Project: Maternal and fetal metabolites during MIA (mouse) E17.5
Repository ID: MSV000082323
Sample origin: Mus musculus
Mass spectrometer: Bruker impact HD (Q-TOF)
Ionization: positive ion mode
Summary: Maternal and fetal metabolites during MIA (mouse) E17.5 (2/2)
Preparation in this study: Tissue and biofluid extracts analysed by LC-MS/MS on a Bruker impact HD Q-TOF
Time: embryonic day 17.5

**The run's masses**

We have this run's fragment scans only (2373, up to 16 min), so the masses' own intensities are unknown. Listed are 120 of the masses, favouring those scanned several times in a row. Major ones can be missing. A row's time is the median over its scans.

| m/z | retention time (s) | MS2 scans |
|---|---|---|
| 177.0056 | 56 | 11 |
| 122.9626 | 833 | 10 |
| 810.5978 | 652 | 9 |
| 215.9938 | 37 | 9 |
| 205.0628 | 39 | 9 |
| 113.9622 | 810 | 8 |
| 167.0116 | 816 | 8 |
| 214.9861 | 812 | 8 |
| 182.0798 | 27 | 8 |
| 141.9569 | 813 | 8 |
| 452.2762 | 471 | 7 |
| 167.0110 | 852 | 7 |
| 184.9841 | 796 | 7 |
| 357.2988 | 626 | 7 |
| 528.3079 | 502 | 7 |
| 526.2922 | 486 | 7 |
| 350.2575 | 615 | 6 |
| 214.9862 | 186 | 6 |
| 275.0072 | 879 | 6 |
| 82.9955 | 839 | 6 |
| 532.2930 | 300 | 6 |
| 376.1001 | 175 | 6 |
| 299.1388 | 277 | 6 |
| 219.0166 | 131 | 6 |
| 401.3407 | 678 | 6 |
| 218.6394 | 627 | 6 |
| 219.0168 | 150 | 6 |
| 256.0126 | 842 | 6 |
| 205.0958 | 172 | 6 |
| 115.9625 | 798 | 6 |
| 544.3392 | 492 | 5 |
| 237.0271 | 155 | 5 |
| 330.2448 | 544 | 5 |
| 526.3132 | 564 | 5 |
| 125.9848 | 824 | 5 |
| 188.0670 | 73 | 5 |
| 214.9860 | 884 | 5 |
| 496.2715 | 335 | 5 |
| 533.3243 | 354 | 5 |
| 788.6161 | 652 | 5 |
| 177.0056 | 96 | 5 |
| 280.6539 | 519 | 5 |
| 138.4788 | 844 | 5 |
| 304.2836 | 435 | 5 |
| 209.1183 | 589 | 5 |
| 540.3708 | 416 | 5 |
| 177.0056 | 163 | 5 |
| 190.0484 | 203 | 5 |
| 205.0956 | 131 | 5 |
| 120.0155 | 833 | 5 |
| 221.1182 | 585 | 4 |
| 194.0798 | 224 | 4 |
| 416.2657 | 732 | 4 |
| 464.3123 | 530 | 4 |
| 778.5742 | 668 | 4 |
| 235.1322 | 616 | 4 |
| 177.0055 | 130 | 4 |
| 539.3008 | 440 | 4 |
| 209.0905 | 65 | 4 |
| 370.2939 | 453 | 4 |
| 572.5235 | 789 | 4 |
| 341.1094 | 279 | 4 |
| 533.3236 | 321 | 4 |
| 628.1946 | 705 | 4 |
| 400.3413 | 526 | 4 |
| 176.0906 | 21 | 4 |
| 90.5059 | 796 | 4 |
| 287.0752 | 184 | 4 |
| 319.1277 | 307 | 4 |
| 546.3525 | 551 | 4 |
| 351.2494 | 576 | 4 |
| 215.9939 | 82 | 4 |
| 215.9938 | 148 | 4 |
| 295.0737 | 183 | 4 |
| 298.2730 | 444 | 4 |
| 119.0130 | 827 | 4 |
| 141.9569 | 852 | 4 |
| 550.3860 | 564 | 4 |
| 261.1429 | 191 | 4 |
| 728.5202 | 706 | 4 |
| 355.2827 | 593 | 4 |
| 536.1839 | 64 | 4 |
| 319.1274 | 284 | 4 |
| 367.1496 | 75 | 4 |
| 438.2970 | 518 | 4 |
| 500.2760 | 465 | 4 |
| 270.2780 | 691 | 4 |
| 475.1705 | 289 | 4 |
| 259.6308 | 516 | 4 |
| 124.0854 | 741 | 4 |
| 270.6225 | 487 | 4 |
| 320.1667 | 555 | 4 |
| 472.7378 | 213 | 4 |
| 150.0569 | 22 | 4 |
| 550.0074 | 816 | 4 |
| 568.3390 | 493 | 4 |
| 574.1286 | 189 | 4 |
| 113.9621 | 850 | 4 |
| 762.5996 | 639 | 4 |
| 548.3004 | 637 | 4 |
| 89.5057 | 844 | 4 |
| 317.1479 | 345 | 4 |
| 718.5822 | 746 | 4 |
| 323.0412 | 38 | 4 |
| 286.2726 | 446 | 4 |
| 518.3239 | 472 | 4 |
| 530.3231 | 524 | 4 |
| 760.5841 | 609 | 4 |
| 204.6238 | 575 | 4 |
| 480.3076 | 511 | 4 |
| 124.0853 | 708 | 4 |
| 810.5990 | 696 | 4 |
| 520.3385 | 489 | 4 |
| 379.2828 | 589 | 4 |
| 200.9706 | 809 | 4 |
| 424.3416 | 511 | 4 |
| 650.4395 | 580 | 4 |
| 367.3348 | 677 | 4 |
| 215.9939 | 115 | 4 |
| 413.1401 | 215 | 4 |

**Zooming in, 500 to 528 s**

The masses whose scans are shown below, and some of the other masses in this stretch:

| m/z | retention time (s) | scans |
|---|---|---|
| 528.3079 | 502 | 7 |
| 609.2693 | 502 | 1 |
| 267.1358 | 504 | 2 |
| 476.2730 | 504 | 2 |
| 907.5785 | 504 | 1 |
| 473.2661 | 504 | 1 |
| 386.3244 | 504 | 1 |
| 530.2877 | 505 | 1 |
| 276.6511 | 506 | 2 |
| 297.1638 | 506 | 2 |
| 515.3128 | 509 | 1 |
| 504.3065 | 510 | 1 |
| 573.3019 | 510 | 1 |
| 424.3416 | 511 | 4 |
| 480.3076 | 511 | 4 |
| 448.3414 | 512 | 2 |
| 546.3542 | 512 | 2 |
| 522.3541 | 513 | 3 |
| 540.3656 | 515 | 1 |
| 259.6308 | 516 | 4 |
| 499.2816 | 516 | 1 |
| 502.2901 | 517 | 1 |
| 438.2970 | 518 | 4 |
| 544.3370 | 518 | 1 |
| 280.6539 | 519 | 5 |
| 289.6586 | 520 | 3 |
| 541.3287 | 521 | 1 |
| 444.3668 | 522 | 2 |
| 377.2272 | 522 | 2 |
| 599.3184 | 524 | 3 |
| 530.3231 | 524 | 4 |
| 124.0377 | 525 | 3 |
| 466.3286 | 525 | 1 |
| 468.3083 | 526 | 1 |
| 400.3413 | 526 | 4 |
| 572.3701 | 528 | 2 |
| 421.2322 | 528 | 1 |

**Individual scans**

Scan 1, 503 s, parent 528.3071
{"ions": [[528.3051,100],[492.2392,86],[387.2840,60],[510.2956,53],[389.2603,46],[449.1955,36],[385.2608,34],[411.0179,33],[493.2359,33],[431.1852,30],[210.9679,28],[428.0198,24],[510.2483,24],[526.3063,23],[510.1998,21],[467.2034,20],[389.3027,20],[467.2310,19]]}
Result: Fragments are those of a lysophosphatidylethanolamine. Mass fits LPE 22:5, C27H46NO7P, as [M+H]+.
Peak assignments:
- m/z 528.3051 precursor
- m/z 510.2956 C27H45NO6P+ loss of H2O
- m/z 389.3027 C25H41O3+ loss of C2H6NO4P
- m/z 387.2840 C25H39O3+ loss of C2H8NO4P

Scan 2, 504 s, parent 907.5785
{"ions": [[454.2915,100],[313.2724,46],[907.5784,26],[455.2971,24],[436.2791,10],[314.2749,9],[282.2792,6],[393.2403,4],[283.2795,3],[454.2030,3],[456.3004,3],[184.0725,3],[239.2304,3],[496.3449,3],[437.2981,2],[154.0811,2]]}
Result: Composition C42H89N2O14P2+; not identified further.

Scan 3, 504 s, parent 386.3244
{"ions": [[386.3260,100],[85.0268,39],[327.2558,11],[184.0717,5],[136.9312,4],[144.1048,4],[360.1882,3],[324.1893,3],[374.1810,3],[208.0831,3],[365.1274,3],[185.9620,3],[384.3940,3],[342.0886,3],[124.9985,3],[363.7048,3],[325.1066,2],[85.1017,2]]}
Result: Composition C22H44NO4+; not identified further.
Peak assignments:
- m/z 386.3260 precursor
- m/z 85.1017 C6H13+
- m/z 85.0268 C4H5O2+

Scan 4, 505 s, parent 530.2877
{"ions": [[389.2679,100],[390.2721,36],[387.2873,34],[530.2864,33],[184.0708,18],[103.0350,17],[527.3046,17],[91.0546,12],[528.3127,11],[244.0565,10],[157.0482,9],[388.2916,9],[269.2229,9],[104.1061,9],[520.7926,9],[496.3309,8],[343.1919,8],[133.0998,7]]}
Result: Best ion formula, uncertain: C26H45NO8P+.
Peak assignments:
- m/z 530.2864 precursor
- m/z 389.2679 C24H37O4+ loss of C2H8NO4P
- m/z 387.2873 C25H39O3+ loss of CH6NO5P
- m/z 269.2229 C20H29+
- m/z 184.0708 C5H15NO4P+
- m/z 157.0482 C7H9O4+
- m/z 133.0998 C10H13+
- m/z 104.1061 C5H14NO+
- m/z 91.0546 C7H7+

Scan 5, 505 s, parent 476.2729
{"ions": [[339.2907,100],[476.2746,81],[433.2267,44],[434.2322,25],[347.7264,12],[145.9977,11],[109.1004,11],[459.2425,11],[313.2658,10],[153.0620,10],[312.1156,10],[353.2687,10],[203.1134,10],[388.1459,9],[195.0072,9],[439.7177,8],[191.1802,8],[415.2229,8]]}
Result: Composition C21H44NNaO7P+; not identified further.

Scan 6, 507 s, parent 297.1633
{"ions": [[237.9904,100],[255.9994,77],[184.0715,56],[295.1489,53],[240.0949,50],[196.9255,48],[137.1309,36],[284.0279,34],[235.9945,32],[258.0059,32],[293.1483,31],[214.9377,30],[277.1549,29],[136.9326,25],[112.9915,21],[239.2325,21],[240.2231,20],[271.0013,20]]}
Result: Mass differences fit HF to 277.1549. Small ions: 137.1309 C10H17+.

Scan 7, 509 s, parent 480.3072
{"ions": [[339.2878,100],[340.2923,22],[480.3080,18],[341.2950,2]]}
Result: Level 3: LPE 18:1 | C23H46NO7P | [M+H]+.
Peak assignments:
- m/z 480.3080 precursor
- m/z 339.2878 C21H39O3+ loss of C2H8NO4P

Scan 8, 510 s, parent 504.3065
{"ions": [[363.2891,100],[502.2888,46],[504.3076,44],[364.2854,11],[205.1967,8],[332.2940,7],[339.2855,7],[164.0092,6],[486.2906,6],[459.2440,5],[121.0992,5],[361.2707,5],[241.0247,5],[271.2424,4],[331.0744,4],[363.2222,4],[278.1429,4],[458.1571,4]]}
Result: Level 3: LPE 20:3 | C25H46NO7P | [M+H]+.
Peak assignments:
- m/z 504.3076 precursor
- m/z 486.2906 C25H45NO6P+ loss of H2O
- m/z 459.2440 C23H40O7P+ loss of C2H7N
- m/z 363.2891 C23H39O3+ loss of C2H8NO4P
- m/z 361.2707 C23H37O3+
- m/z 339.2855 C21H39O3+ loss of C4H8NO4P
- m/z 332.2940 C22H38NO+ loss of C3H9O6P
- m/z 164.0092 C4H7NO4P+
- m/z 121.0992 C9H13+

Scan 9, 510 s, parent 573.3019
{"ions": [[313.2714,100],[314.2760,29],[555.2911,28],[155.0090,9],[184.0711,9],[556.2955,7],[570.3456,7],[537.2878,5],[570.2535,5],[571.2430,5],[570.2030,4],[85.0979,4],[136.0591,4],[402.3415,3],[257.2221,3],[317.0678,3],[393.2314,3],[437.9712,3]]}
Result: Probably LPI 16:0, C25H49O12P, as [M+H]+.
Peak assignments:
- m/z 555.2911 C25H48O11P+ loss of H2O
- m/z 313.2714 C19H37O3+
- m/z 155.0090 C3H8O5P+

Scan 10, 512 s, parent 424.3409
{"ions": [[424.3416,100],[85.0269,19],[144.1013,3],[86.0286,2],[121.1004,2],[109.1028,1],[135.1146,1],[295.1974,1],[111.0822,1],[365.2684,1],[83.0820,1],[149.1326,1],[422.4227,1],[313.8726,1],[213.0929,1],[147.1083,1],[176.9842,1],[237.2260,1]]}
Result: [M+H]+ of CAR 18:2, C25H45NO4 (rule-based lipid annotation).
Peak assignments:
- m/z 424.3416 precursor
- m/z 365.2684 C22H37O4+ loss of C3H9N
- m/z 144.1013 C7H14NO2+
- m/z 135.1146 C10H15+
- m/z 121.1004 C9H13+
- m/z 85.0269 C4H5O2+

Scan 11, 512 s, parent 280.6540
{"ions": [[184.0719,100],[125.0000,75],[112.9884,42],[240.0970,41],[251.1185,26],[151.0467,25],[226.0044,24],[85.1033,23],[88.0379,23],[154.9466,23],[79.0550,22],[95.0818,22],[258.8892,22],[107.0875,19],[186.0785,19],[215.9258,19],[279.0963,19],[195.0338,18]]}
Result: Likely inorganic or metal-containing ion. This scan alone may not settle the call.

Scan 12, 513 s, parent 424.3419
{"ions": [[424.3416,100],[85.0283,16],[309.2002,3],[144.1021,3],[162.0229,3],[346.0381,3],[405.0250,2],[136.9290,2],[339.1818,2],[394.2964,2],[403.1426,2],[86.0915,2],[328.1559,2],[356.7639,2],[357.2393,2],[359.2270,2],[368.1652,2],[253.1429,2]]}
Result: Best ion formula, uncertain: C25H46NO4+.

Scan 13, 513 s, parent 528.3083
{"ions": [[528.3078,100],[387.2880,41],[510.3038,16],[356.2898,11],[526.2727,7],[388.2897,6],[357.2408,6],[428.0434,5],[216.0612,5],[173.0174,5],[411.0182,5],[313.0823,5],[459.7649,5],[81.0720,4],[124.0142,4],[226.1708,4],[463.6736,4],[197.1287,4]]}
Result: Best ion formula, uncertain: C27H47NO7P+.
Peak assignments:
- m/z 528.3078 precursor
- m/z 387.2880 C25H39O3+ loss of C2H8NO4P
- m/z 357.2408 C23H33O3+
- m/z 313.0823 C14H18O6P+
- m/z 216.0612 C5H15NO6P+
- m/z 197.1287 C8H22O3P+
- m/z 124.0142 C2H7NO3P+

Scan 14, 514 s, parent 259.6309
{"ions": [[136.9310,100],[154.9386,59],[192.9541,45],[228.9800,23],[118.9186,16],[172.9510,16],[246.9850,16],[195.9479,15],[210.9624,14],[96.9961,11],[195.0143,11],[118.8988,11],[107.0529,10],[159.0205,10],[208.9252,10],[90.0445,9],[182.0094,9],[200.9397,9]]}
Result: Likely inorganic or metal-containing ion. This scan alone may not settle the call.

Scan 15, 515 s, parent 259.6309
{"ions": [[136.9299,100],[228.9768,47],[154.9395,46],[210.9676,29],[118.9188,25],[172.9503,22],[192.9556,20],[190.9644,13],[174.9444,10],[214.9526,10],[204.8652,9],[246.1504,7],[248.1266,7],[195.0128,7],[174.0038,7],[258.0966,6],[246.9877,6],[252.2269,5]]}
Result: Likely inorganic or metal-containing ion.

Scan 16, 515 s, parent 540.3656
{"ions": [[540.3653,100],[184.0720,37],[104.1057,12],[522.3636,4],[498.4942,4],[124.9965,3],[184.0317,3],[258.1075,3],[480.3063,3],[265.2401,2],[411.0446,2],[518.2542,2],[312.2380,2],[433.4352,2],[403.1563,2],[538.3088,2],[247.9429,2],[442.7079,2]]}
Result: Best ion formula, uncertain: C26H55NO8P+.
Candidates, with the chance of each:
- CCCCCCCCCCCCCCCCCC(=O)OCC(COP(=O)([O-])OCC[N+](C)(C)C)OO as [M+H]+ (14%)
- CCCCCCCCCCCCOCC(COP(=O)([O-])OCC[N+](C)(C)C)OCCCCC(=O)OC as [M+H]+ (5%)
- CCCCCCCCCCCCC(OP(=O)([O-])OCC[N+](C)(C)C)C(CO)OCCCCC(=O)OC as [M+H]+ (4%)
- CCCCCCCCCCCCCCCCCC(=O)OCC(COP(=O)(O)OCC[N+](C)(C)C)OO as [M]+ (3%)
- not listed (74%)
Peak assignments:
- m/z 540.3653 precursor
- m/z 480.3063 C23H47NO7P+ loss of C3H8O
- m/z 258.1075 C8H21NO6P+
- m/z 184.0720 C5H15NO4P+
- m/z 104.1057 C5H14NO+

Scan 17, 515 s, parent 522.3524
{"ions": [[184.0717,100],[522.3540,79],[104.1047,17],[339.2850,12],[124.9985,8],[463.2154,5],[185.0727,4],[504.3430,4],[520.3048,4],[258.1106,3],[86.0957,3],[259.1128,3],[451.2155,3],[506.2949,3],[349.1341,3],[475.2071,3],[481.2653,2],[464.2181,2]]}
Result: lysophosphatidylcholine; LPC 18:1; C26H52NO7P; [M+H]+.
Peak assignments:
- m/z 522.3540 precursor
- m/z 504.3430 C26H51NO6P+ loss of H2O
- m/z 339.2850 C21H39O3+ loss of C5H14NO4P
- m/z 184.0717 C5H15NO4P+
- m/z 124.9985 C2H6O4P+

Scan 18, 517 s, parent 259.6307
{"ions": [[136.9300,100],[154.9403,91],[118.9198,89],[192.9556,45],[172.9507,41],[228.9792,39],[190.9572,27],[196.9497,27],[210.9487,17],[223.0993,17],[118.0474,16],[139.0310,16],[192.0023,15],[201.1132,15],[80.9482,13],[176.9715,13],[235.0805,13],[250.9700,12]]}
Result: Likely inorganic or metal-containing ion. This scan alone may not settle the call.

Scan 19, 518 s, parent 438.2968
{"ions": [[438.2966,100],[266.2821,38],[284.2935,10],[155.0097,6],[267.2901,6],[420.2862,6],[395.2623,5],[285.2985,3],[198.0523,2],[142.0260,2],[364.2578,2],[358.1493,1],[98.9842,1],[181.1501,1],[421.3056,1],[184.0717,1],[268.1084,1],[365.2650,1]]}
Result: C21H44NO6P, [M+H]+: LPE O-16:1 or an isomer (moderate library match).
Peak assignments:
- m/z 438.2966 precursor
- m/z 420.2862 C21H43NO5P+ loss of H2O
- m/z 364.2578 C18H39NO4P+ loss of C3H6O2
- m/z 284.2935 C18H38NO+ loss of C3H7O5P
- m/z 266.2821 C18H36N+ loss of C3H9O6P
- m/z 155.0097 C3H8O5P+
- m/z 142.0260 C2H9NO4P+
- m/z 98.9842 H4O4P+

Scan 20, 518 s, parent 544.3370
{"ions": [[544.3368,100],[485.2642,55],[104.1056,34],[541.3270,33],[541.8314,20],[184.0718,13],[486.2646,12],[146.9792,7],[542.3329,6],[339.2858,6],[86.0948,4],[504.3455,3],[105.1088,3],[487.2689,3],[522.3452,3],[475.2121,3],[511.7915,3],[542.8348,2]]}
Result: Composition C26H52NNaO7P+; not identified further.

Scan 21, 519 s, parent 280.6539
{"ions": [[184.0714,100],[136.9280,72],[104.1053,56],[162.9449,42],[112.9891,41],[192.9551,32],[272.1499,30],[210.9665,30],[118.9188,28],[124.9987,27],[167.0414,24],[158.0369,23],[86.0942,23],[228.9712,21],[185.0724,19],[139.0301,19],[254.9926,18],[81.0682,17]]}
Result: Likely inorganic or metal-containing ion.

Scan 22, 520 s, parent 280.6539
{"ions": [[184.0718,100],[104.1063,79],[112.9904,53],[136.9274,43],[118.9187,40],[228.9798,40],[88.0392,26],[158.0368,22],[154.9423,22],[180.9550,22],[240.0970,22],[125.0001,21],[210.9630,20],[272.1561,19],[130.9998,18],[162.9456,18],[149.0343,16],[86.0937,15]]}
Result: Likely inorganic or metal-containing ion.

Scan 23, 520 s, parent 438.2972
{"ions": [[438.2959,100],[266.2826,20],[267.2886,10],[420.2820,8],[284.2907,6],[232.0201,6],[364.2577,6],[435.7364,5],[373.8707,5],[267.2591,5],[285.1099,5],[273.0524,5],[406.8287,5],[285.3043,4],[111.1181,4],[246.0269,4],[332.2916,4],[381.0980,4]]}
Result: Best ion formula, uncertain: C21H45NO6P+.

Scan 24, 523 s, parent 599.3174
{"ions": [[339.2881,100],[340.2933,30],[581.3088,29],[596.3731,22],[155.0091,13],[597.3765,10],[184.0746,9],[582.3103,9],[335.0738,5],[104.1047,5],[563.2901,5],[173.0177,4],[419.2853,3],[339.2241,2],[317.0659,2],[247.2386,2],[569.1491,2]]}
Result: C27H52O12P+; most likely C27H51O12P as [M+H]+. No structure assigned. Class: Glycerophospholipids.
Peak assignments:
- m/z 563.2901 C27H48O10P+ loss of 2 H2O
- m/z 339.2881 C21H39O3+
- m/z 155.0091 C3H8O5P+

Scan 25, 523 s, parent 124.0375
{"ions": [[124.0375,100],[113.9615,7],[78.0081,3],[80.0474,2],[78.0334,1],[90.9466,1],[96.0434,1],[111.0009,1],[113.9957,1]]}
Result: Mass differences fit CO to 96.0434, CO2 to 80.0474. Small ions: 78.0334 C5H4N+.

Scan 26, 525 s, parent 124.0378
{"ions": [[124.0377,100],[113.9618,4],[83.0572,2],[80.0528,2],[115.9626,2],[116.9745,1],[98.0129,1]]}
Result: Best ion formula, uncertain: C6H6NO2+. This scan alone may not settle the call.

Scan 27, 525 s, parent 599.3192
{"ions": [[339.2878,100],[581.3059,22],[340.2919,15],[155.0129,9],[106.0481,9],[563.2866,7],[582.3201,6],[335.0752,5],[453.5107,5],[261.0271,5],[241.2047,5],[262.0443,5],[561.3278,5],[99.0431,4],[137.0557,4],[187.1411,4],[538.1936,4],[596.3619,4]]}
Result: Probably LPI 18:1, C27H51O12P, as [M+H]+.
Peak assignments:
- m/z 581.3059 C27H50O11P+ loss of H2O
- m/z 339.2878 C21H39O3+
- m/z 261.0271 C13H10O4P+

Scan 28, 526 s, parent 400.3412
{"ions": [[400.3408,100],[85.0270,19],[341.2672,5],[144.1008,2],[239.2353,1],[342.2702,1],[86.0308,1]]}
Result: acylcarnitine; CAR 16:0; C23H45NO4; [M+H]+.
Peak assignments:
- m/z 400.3408 precursor
- m/z 341.2672 C20H37O4+ loss of C3H9N
- m/z 239.2353 C16H31O+ loss of C7H15NO3
- m/z 144.1008 C7H14NO2+
- m/z 85.0270 C4H5O2+

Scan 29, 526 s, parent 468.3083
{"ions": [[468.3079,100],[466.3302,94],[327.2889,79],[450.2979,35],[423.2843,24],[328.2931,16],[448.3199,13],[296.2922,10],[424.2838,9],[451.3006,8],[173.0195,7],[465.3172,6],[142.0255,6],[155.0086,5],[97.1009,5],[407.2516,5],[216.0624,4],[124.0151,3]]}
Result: Level 3: LPE 17:0 | C22H46NO7P | [M+H]+.
Peak assignments:
- m/z 468.3079 precursor
- m/z 423.2843 C21H44O6P+ loss of CH3NO
- m/z 407.2516 C20H40O6P+ loss of C2H7NO
- m/z 327.2889 C20H39O3+ loss of C2H8NO4P
- m/z 296.2922 C19H38NO+ loss of C3H9O6P
- m/z 173.0195 C3H10O6P+
- m/z 155.0086 C3H8O5P+
- m/z 142.0255 C2H9NO4P+
- m/z 97.1009 C7H13+

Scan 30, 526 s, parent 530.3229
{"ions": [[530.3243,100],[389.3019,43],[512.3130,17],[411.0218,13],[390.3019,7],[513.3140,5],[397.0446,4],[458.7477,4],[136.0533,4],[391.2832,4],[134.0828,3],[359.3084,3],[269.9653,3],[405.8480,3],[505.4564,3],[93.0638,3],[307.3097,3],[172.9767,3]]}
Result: Level 3: LPE 22:4 | C27H48NO7P | [M+H]+.
Peak assignments:
- m/z 530.3243 precursor
- m/z 512.3130 C27H47NO6P+ loss of H2O
- m/z 391.2832 C24H39O4+ loss of C3H10NO3P
- m/z 389.3019 C25H41O3+ loss of C2H8NO4P

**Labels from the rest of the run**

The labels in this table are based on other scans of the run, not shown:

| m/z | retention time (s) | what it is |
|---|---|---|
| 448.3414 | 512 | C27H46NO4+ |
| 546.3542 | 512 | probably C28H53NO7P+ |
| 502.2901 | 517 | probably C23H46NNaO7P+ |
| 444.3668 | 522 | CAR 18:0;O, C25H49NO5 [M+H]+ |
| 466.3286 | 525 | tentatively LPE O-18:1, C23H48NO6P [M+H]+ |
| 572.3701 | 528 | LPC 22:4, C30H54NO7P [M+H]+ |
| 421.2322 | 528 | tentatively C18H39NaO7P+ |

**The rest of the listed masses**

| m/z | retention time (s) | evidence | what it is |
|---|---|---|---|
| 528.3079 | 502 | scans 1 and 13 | LPE 22:5, C27H46NO7P [M+H]+ |
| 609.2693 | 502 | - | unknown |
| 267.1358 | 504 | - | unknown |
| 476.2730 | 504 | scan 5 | probably C21H44NNaO7P+ |
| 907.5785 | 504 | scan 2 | C42H89N2O14P2+ |
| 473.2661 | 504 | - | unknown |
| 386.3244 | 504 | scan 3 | C22H44NO4+ |
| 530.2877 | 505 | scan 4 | tentatively C26H45NO8P+ |
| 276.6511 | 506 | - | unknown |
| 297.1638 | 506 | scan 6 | unknown |
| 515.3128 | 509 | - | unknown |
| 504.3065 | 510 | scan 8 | LPE 20:3, C25H46NO7P [M+H]+ |
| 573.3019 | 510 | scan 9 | likely LPI 16:0, C25H49O12P [M+H]+ |
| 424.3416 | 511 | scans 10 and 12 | CAR 18:2, C25H45NO4 [M+H]+ |
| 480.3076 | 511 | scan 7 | LPE 18:1, C23H46NO7P [M+H]+ |
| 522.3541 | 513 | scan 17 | LPC 18:1, C26H52NO7P [M+H]+ |
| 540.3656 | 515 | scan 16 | tentatively C26H55NO8P+ |
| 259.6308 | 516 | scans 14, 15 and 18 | probably an inorganic or metal-containing ion |
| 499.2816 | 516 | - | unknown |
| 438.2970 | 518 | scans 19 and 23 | tentatively LPE O-16:1 or an isomer, C21H44NO6P [M+H]+ |
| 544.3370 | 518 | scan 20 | probably C26H52NNaO7P+ |
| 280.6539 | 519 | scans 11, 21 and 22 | probably an inorganic or metal-containing ion |
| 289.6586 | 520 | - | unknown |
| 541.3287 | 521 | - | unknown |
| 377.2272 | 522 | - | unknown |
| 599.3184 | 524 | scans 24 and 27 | likely LPI 18:1, C27H51O12P [M+H]+ |
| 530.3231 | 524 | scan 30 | LPE 22:4, C27H48NO7P [M+H]+ |
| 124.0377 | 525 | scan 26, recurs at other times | tentatively C6H6NO2+ (perhaps background, or a peak's tail) |
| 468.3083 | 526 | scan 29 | LPE 17:0, C22H46NO7P [M+H]+ |
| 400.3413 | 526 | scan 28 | CAR 16:0, C23H45NO4 [M+H]+ |